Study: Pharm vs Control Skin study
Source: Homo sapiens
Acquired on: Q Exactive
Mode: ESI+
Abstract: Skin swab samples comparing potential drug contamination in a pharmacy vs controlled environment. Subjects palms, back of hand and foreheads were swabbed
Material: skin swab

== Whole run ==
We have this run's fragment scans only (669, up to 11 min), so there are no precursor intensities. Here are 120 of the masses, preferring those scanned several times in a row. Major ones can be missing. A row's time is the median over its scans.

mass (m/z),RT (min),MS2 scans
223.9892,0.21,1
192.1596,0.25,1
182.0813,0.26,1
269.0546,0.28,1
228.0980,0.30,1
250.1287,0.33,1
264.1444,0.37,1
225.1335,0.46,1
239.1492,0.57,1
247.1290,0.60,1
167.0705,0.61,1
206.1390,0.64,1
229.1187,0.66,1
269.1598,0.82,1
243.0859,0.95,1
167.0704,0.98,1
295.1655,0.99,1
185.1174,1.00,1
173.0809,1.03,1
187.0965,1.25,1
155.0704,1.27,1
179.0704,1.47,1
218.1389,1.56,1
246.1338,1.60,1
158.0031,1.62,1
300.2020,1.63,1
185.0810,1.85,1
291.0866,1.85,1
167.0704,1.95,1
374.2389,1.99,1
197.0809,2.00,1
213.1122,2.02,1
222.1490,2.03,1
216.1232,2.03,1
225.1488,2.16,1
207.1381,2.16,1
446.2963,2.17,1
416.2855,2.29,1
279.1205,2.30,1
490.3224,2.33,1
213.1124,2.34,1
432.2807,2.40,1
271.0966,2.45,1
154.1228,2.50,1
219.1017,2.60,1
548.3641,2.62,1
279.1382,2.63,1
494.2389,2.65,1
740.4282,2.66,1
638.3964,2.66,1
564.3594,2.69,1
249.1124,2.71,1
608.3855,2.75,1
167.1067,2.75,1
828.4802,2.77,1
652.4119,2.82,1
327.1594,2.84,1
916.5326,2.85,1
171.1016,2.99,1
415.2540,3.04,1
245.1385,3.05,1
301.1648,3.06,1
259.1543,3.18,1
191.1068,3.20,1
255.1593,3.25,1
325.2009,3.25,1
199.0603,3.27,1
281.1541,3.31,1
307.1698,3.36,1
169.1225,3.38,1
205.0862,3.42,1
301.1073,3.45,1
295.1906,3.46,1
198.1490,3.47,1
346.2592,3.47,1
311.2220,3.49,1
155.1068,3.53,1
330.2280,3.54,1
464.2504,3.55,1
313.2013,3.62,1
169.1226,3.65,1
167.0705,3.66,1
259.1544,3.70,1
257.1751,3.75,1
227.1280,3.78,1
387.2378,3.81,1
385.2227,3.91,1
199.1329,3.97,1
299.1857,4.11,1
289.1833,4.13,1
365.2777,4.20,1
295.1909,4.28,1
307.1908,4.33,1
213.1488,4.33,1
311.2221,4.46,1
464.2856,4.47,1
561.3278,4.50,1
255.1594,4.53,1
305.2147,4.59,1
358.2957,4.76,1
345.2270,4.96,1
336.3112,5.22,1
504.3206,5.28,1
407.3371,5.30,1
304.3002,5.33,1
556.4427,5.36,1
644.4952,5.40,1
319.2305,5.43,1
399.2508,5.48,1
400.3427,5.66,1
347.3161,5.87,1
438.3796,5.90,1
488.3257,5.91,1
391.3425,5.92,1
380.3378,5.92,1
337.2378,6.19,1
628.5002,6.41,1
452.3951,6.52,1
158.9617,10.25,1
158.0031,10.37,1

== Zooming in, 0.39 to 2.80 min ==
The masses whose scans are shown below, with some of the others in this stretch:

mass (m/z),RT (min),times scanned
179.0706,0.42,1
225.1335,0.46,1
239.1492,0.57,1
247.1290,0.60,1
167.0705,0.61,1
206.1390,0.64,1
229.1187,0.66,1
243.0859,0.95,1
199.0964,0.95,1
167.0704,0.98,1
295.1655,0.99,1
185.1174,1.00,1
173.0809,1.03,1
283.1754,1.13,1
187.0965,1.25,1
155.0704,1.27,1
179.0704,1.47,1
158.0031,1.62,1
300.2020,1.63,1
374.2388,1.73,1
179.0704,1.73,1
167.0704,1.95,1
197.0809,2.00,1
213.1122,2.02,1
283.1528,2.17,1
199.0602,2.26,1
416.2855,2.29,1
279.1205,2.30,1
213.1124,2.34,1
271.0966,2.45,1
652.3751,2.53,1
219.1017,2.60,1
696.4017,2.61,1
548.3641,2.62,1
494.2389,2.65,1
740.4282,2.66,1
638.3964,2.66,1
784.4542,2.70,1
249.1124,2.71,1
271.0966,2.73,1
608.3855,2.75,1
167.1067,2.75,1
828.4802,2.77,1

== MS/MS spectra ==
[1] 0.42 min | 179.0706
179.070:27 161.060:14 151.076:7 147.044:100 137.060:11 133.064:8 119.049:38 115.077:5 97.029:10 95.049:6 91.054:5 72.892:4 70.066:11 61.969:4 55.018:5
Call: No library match. Formula: undetermined. Precursor loses H2O to 161.060, CH4O to 147.044, C2H2O to 137.060, C2H4O2 to 119.049. Small ions: 151.076 C9H11O2+, 137.060 C8H9O2+, 97.029 C5H5O2+, 95.049 C6H7O+, 70.066 C4H8N+.

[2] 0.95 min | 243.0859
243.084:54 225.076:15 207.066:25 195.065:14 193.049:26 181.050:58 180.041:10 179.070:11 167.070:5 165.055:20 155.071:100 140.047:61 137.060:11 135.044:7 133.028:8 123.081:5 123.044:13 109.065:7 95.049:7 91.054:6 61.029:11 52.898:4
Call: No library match. Tentative formulas, best first: C11H15O6+ 0.86. Top candidate: [M+H]+ of C11H14O6. If C11H15O6+: assigned ions: 225.076 C11H13O5+, 207.066 C11H11O4+, 195.065 C10H11O4+, 193.049 C10H9O4+, 181.050 C9H9O4+, 179.070 C10H11O3+, 167.070 C9H11O3+, 165.055 C9H9O3+, 155.071 C8H11O3+, 137.060 C8H9O2+, 135.044 C8H7O2+, 133.028 C8H5O2+, 123.081 C8H11O+, 123.044 C7H7O2+, 109.065 C7H9O+, 95.049 C6H7O+, 91.054 C7H7+, 61.029 C2H5O2+. Precursor loses H2O to 225.076, 2 H2O to 207.066, CH2O2 + H2O to 179.070.

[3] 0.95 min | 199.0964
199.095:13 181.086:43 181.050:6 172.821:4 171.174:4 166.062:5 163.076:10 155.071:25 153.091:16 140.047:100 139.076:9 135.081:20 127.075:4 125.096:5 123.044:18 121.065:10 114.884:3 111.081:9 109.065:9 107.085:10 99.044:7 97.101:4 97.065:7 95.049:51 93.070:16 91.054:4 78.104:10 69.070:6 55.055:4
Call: Ion C10H15O4+, likely [M+H]+ of C10H14O4; structure open. This scan alone may not settle the call.
Peaks:
- 69.070 C5H9+ (C5H6O4 lost)
- 93.070 C7H9+ (C3H6O4 lost)
- 95.049 C6H7O+ (C4H8O3 lost)
- 97.065 C6H9O+ (C4H6O3 lost)
- 97.101 C7H13+ (C3H2O4 lost)
- 99.044 C5H7O2+ (C5H8O2 lost)
- 107.085 C8H11+ (C2H4O4 lost)
- 109.065 C7H9O+ (C3H6O3 lost)
- 111.081 C7H11O+ (C3H4O3 lost)
- 121.065 C8H9O+ (C2H6O3 lost)
- 123.044 C7H7O2+ (C3H8O2 lost)
- 125.096 C8H13O+ (C2H2O3 lost)
- 127.075 C7H11O2+ (C3H4O2 lost)
- 135.081 C9H11O+ (CH2O2 + H2O lost)
- 139.076 C8H11O2+ (C2H4O2 lost)
- 140.047 C7H8O3+•
- 153.091 C9H13O2+ (CH2O2 lost)
- 155.071 C8H11O3+ (C2H4O lost)
- 163.076 C10H11O2+ (2 H2O lost)
- 181.086 C10H13O3+ (H2O lost)
- 199.095 C10H15O4+ (precursor)

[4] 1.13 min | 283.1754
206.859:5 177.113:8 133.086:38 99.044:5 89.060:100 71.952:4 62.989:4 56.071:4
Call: [M+H]+ of C12H26O7, probably Hexaethylene glycol, OCCOCCOCCOCCOCCOCCO.
Peaks:
- 89.060 C4H9O2+ (piece *CCOCCO)
- 99.044 C5H7O2+
- 133.086 C6H13O3+ (piece *CCOCCOCCO)
- 177.113 C8H17O4+ (piece *CCOCCOCCOCCO)
Candidates for C12H26O7 [M+H]+, with the chance of each:
- 0.82 Hexaethylene glycol, OCCOCCOCCOCCOCCOCCO
- 0.18 not listed

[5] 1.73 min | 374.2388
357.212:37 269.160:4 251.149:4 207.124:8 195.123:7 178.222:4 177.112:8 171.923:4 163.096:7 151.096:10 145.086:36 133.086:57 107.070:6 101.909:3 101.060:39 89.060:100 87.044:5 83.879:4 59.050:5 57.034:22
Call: Tentatively 1,3-bis[2-[2-(2-hydroxyethoxy)ethoxy]ethoxy]propan-2-ol, OCCOCCOCCOCC(O)COCCOCCOCCO or a related isomer (C15H32O9, [M+NH4]+).
Peaks:
- 57.034 C3H5O+
- 59.050 C3H7O+
- 87.044 C4H7O2+
- 89.060 C4H9O2+
- 101.060 C5H9O2+
- 107.070 C4H11O3+
- 133.086 C6H13O3+
- 145.086 C7H13O3+
- 151.096 C6H15O4+
- 163.096 C7H15O4+
- 177.112 C8H17O4+
- 195.123 C8H19O5+ (C7H17NO4 lost)
- 269.160 C11H25O7+ (C4H11NO2 lost)
- 357.212 C15H33O9+ (NH3 lost)
Candidates for C15H32O9 [M+NH4]+, with the chance of each:
- 0.32 1,3-bis[2-[2-(2-hydroxyethoxy)ethoxy]ethoxy]propan-2-ol, OCCOCCOCCOCC(O)COCCOCCOCCO
- 0.07 OCCOCCOCC(COCCOCCO)OCCOCCO
- 0.04 OCCOCCOCCOCCOCCOCCOCC(O)CO
- 0.57 not listed

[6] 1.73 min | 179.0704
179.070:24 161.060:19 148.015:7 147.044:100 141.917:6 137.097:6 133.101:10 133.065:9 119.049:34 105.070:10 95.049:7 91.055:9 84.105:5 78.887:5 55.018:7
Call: [M+H]+ of C10H10O3; probably Coniferyl aldehyde, COc1cc(C=CC=O)ccc1O or a near isomer.
Peaks:
- 55.018 C3H3O+ (C7H8O2 lost)
- 91.055 C7H7+ (C3H4O3 lost)
- 95.049 C6H7O+ (C4H4O2 lost)
- 105.070 C8H9+ (C2H2O3 lost)
- 119.049 C8H7O+ (C2H4O2 lost)
- 133.065 C9H9O+ (CH2O2 lost)
- 147.044 C9H7O2+ (CH4O lost)
- 161.060 C10H9O2+ (H2O lost)
- 179.070 C10H11O3+ (precursor)
Candidates for C10H10O3 [M+H]+, with the chance of each:
- 0.48 Coniferyl aldehyde, COc1cc(C=CC=O)ccc1O
- 0.07 3-(3-hydroxy-4-methoxyphenyl)prop-2-enal, COc1ccc(C=CC=O)cc1O
- 0.04 3-(2-hydroxy-3-methoxyphenyl)prop-2-enal, COc1cccc(C=CC=O)c1O
- 0.41 not listed

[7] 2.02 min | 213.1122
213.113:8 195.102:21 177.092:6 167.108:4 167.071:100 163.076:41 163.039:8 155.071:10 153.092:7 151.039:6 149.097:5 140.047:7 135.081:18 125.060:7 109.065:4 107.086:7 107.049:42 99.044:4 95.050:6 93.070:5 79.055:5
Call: Tentatively 4-(3-hydroxypropyl)-2,6-dimethoxyphenol, COc1cc(CCCO)cc(OC)c1O (C11H16O4, [M+H]+).
Peaks:
- 79.055 C6H7+ (C5H10O4 lost)
- 93.070 C7H9+ (C4H8O4 lost)
- 95.050 C6H7O+ (C5H10O3 lost)
- 99.044 C5H7O2+ (C6H10O2 lost)
- 107.049 C7H7O+ (C4H10O3 lost)
- 107.086 C8H11+ (C3H6O4 lost)
- 109.065 C7H9O+ (C4H8O3 lost)
- 125.060 C7H9O2+ (C4H8O2 lost)
- 135.081 C9H11O+ (C2H6O3 lost)
- 149.097 C10H13O+ (CH2O2 + H2O lost)
- 151.039 C8H7O3+
- 153.092 C9H13O2+ (C2H4O2 lost)
- 155.071 C8H11O3+ (C3H6O lost)
- 163.076 C10H11O2+
- 167.071 C9H11O3+ (C2H6O lost)
- 177.092 C11H13O2+ (2 H2O lost)
- 195.102 C11H15O3+ (H2O lost)
- 213.113 C11H17O4+ (precursor)
Candidates for C11H16O4 [M+H]+, with the chance of each:
- 0.65 4-(3-hydroxypropyl)-2,6-dimethoxyphenol, COc1cc(CCCO)cc(OC)c1O
- 0.35 not listed

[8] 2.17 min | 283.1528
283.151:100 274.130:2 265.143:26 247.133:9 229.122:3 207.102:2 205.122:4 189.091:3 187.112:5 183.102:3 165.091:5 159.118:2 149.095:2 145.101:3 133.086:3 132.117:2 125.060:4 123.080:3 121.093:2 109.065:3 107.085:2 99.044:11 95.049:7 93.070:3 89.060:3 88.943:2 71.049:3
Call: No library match. Formula: undetermined. Precursor loses H2O to 265.143, 3 H2O to 229.122. Small ions: 145.101 C11H13+, 133.086 C6H13O3+, 125.060 C7H9O2+, 123.080 C8H11O+, 109.065 C7H9O+, 99.044 C5H7O2+, 95.049 C6H7O+, 93.070 C7H9+, 89.060 C4H9O2+, 71.049 C4H7O+.

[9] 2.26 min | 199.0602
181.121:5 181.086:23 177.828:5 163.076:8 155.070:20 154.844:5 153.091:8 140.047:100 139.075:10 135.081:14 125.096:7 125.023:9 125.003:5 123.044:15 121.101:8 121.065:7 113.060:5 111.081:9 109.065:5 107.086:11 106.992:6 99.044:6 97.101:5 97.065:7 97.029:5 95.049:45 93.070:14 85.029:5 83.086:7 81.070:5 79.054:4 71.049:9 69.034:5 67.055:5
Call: Tentatively Syringic acid, COc1cc(C(=O)O)cc(OC)c1O or a related isomer (C9H10O5, [M+H]+).
Peaks:
- 67.055 C5H7+ (C4H4O5 lost)
- 69.034 C4H5O+ (C5H6O4 lost)
- 71.049 C4H7O+ (C5H4O4 lost)
- 79.054 C6H7+ (C3H4O5 lost)
- 81.070 C6H9+ (C3H2O5 lost)
- 83.086 C6H11+ (C3O5 lost)
- 85.029 C4H5O2+ (C5H6O3 lost)
- 93.070 C7H9+ (C2H2O5 lost)
- 95.049 C6H7O+ (C3H4O4 lost)
- 97.029 C5H5O2+ (C4H6O3 lost)
- 97.065 C6H9O+ (C3H2O4 lost)
- 99.044 C5H7O2+ (C4H4O3 lost)
- 109.065 C7H9O+ (C2H2O4 lost)
- 111.081 C7H11O+ (C2O4 lost)
- 113.060 C6H9O2+ (C3H2O3 lost)
- 121.065 C8H9O+ (CH2O4 lost)
- 123.044 C7H7O2+ (C2H4O3 lost)
- 125.023 C6H5O3+ (C3H6O2 lost)
- 140.047 C7H8O3+•
- 155.070 C8H11O3+ (CO2 lost)
Candidates for C9H10O5 [M+H]+, with the chance of each:
- 0.17 Syringic acid, COc1cc(C(=O)O)cc(OC)c1O
- 0.16 3-Hydroxy-4,5-dimethoxybenzoic acid, COc1cc(C(=O)O)cc(O)c1OC
- 0.67 not listed

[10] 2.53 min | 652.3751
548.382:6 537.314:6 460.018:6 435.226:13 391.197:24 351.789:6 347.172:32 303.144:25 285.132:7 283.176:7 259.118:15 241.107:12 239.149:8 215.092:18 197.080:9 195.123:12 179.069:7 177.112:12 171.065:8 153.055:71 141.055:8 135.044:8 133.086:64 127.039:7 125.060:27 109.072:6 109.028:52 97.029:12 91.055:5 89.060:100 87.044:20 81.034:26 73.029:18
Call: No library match. Formula: undetermined. Small ions: 171.065 C8H11O4+, 153.055 C8H9O3+, 133.086 C6H13O3+, 127.039 C6H7O3+, 125.060 C7H9O2+, 109.028 C6H5O2+, 97.029 C5H5O2+, 89.060 C4H9O2+, 87.044 C4H7O2+, 81.034 C5H5O+, 73.029 C3H5O2+.

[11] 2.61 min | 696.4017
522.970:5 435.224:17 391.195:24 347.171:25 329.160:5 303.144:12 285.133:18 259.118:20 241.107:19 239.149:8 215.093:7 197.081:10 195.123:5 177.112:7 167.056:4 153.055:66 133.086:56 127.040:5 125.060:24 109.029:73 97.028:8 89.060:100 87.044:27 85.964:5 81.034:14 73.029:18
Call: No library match. Formula: undetermined. Small ions: 153.055 C8H9O3+, 133.086 C6H13O3+, 125.060 C7H9O2+, 109.029 C6H5O2+, 97.028 C5H5O2+, 89.060 C4H9O2+, 87.044 C4H7O2+, 81.034 C5H5O+, 73.029 C3H5O2+.

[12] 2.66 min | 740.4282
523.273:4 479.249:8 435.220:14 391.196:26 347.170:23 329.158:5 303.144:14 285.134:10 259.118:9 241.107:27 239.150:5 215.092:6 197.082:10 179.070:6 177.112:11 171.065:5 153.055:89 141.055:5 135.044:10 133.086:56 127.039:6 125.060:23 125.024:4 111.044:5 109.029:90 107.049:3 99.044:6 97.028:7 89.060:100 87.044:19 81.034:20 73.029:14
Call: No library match. Formula: undetermined. Small ions: 171.065 C8H11O4+, 153.055 C8H9O3+, 133.086 C6H13O3+, 127.039 C6H7O3+, 125.060 C7H9O2+, 111.044 C6H7O2+, 109.029 C6H5O2+, 99.044 C5H7O2+, 97.028 C5H5O2+, 89.060 C4H9O2+, 87.044 C4H7O2+, 81.034 C5H5O+, 73.029 C3H5O2+.

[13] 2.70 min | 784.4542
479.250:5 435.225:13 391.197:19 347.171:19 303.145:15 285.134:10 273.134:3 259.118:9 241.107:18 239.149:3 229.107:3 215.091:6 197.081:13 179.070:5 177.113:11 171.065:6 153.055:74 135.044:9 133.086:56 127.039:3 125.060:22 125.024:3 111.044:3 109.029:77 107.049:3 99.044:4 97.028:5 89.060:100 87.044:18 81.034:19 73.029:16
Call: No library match. Formula: undetermined. Small ions: 171.065 C8H11O4+, 153.055 C8H9O3+, 133.086 C6H13O3+, 125.060 C7H9O2+, 109.029 C6H5O2+, 89.060 C4H9O2+, 87.044 C4H7O2+, 81.034 C5H5O+, 73.029 C3H5O2+.

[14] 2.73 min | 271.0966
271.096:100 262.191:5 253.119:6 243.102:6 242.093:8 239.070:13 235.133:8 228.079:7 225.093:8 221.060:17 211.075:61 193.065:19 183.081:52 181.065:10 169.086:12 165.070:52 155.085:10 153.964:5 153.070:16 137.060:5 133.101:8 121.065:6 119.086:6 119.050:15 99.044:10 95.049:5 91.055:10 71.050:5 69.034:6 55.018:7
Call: Tentatively COc1cc(C=Cc2ccc(O)c(C=O)c2)ccc1O or a related isomer (C16H14O4, [M+H]+).
Peaks:
- 55.018 C3H3O+
- 69.034 C4H5O+
- 71.050 C4H7O+
- 91.055 C7H7+ (C9H8O4 lost)
- 95.049 C6H7O+ (C10H8O3 lost)
- 99.044 C5H7O2+ (C11H8O2 lost)
- 119.050 C8H7O+ (C8H8O3 lost)
- 119.086 C9H11+ (C7H4O4 lost)
- 121.065 C8H9O+ (C8H6O3 lost)
- 137.060 C8H9O2+ (C8H6O2 lost)
- 153.070 C12H9+ (C4H6O4 lost)
- 155.085 C12H11+ (C4H4O4 lost)
- 165.070 C13H9+ (C3H6O4 lost)
- 181.065 C13H9O+ (C3H6O3 lost)
- 183.081 C13H11O+ (C3H4O3 lost)
- 193.065 C14H9O+ (C2H6O3 lost)
- 211.075 C14H11O2+ (C2H4O2 lost)
- 221.060 C15H9O2+
- 228.079 C14H12O3+•
- 239.070 C15H11O3+ (CH4O lost)
- 242.093 C15H14O3+•
- 243.102 C15H15O3+ (CO lost)
- 271.096 C16H15O4+ (precursor)
Candidates for C16H14O4 [M+H]+, with the chance of each:
- 0.12 COc1cc(C=Cc2ccc(O)c(C=O)c2)ccc1O
- 0.05 COc1cc(C=Cc2ccc(O)cc2)cc(C=O)c1O (in silico)
- 0.83 not listed

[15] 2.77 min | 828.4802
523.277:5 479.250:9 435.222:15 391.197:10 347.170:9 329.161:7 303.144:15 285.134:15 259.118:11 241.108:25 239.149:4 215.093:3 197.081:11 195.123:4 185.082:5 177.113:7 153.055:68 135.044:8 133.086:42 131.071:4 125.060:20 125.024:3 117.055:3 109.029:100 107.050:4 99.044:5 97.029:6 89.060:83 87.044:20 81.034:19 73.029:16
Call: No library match. Formula: undetermined. Small ions: 153.055 C8H9O3+, 133.086 C6H13O3+, 125.060 C7H9O2+, 109.029 C6H5O2+, 99.044 C5H7O2+, 97.029 C5H5O2+, 89.060 C4H9O2+, 87.044 C4H7O2+, 81.034 C5H5O+, 73.029 C3H5O2+.

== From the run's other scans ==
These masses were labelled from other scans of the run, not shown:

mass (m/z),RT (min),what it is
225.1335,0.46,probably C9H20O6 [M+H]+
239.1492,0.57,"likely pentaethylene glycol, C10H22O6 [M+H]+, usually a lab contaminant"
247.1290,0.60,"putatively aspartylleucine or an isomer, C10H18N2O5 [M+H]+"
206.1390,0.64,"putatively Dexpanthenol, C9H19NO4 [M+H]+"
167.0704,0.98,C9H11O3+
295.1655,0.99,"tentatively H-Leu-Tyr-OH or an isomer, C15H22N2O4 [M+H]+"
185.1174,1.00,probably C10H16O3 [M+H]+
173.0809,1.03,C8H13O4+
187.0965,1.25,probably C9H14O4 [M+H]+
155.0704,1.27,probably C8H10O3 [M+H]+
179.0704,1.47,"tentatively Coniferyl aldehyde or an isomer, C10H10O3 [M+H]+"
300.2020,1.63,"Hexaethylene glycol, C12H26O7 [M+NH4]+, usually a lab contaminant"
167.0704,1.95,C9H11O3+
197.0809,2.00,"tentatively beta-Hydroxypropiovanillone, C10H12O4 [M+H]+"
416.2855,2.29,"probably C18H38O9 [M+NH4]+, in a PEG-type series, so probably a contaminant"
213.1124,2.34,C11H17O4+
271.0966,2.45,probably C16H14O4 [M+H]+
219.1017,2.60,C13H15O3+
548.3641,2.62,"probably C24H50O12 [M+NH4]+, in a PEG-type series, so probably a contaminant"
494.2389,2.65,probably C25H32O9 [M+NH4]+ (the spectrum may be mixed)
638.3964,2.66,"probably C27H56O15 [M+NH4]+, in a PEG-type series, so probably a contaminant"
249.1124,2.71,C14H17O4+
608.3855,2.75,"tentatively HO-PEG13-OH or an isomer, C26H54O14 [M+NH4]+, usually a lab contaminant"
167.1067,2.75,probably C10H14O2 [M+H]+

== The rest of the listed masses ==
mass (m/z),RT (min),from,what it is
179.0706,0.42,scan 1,no label
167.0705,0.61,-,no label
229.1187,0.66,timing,probably [M+H-H2O]+ of the molecule that gives 247.1290 (putatively aspartylleucine or an isomer)
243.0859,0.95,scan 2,no label
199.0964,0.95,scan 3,probably C10H14O4 [M+H]+
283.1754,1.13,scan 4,"likely Hexaethylene glycol, C12H26O7 [M+H]+, usually a lab contaminant"
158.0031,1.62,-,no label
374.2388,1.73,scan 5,"tentatively 1,3-bis[2-[2-(2-hydroxyethoxy)ethoxy]ethoxy]propan-2-ol or an isomer, C15H32O9 [M+NH4]+, usually a lab contaminant"
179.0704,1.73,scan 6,"likely Coniferyl aldehyde or an isomer, C10H10O3 [M+H]+"
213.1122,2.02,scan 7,"tentatively 4-(3-hydroxypropyl)-2,6-dimethoxyphenol, C11H16O4 [M+H]+"
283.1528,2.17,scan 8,no label
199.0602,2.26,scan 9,"tentatively Syringic acid or an isomer, C9H10O5 [M+H]+"
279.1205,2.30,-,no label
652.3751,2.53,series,"likely a PEG-type polymer or detergent, in a series 44.026 Da apart in neutral mass"
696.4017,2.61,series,"likely a PEG-type polymer or detergent, in a series 44.026 Da apart in neutral mass"
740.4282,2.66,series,"likely a PEG-type polymer or detergent, in a series 44.026 Da apart in neutral mass"
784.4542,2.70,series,"likely a PEG-type polymer or detergent, in a series 44.026 Da apart in neutral mass"
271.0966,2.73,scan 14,"tentatively COc1cc(C=Cc2ccc(O)c(C=O)c2)ccc1O or an isomer, C16H14O4 [M+H]+"
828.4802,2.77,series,"likely a PEG-type polymer or detergent, in a series 44.026 Da apart in neutral mass"

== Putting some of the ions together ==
- At 0.60 min, 2 masses probably come from one molecule, putatively aspartylleucine or an isomer (C10H18N2O5): 247.1290 [M+H]+ and 229.1187 [M+H-H2O]+.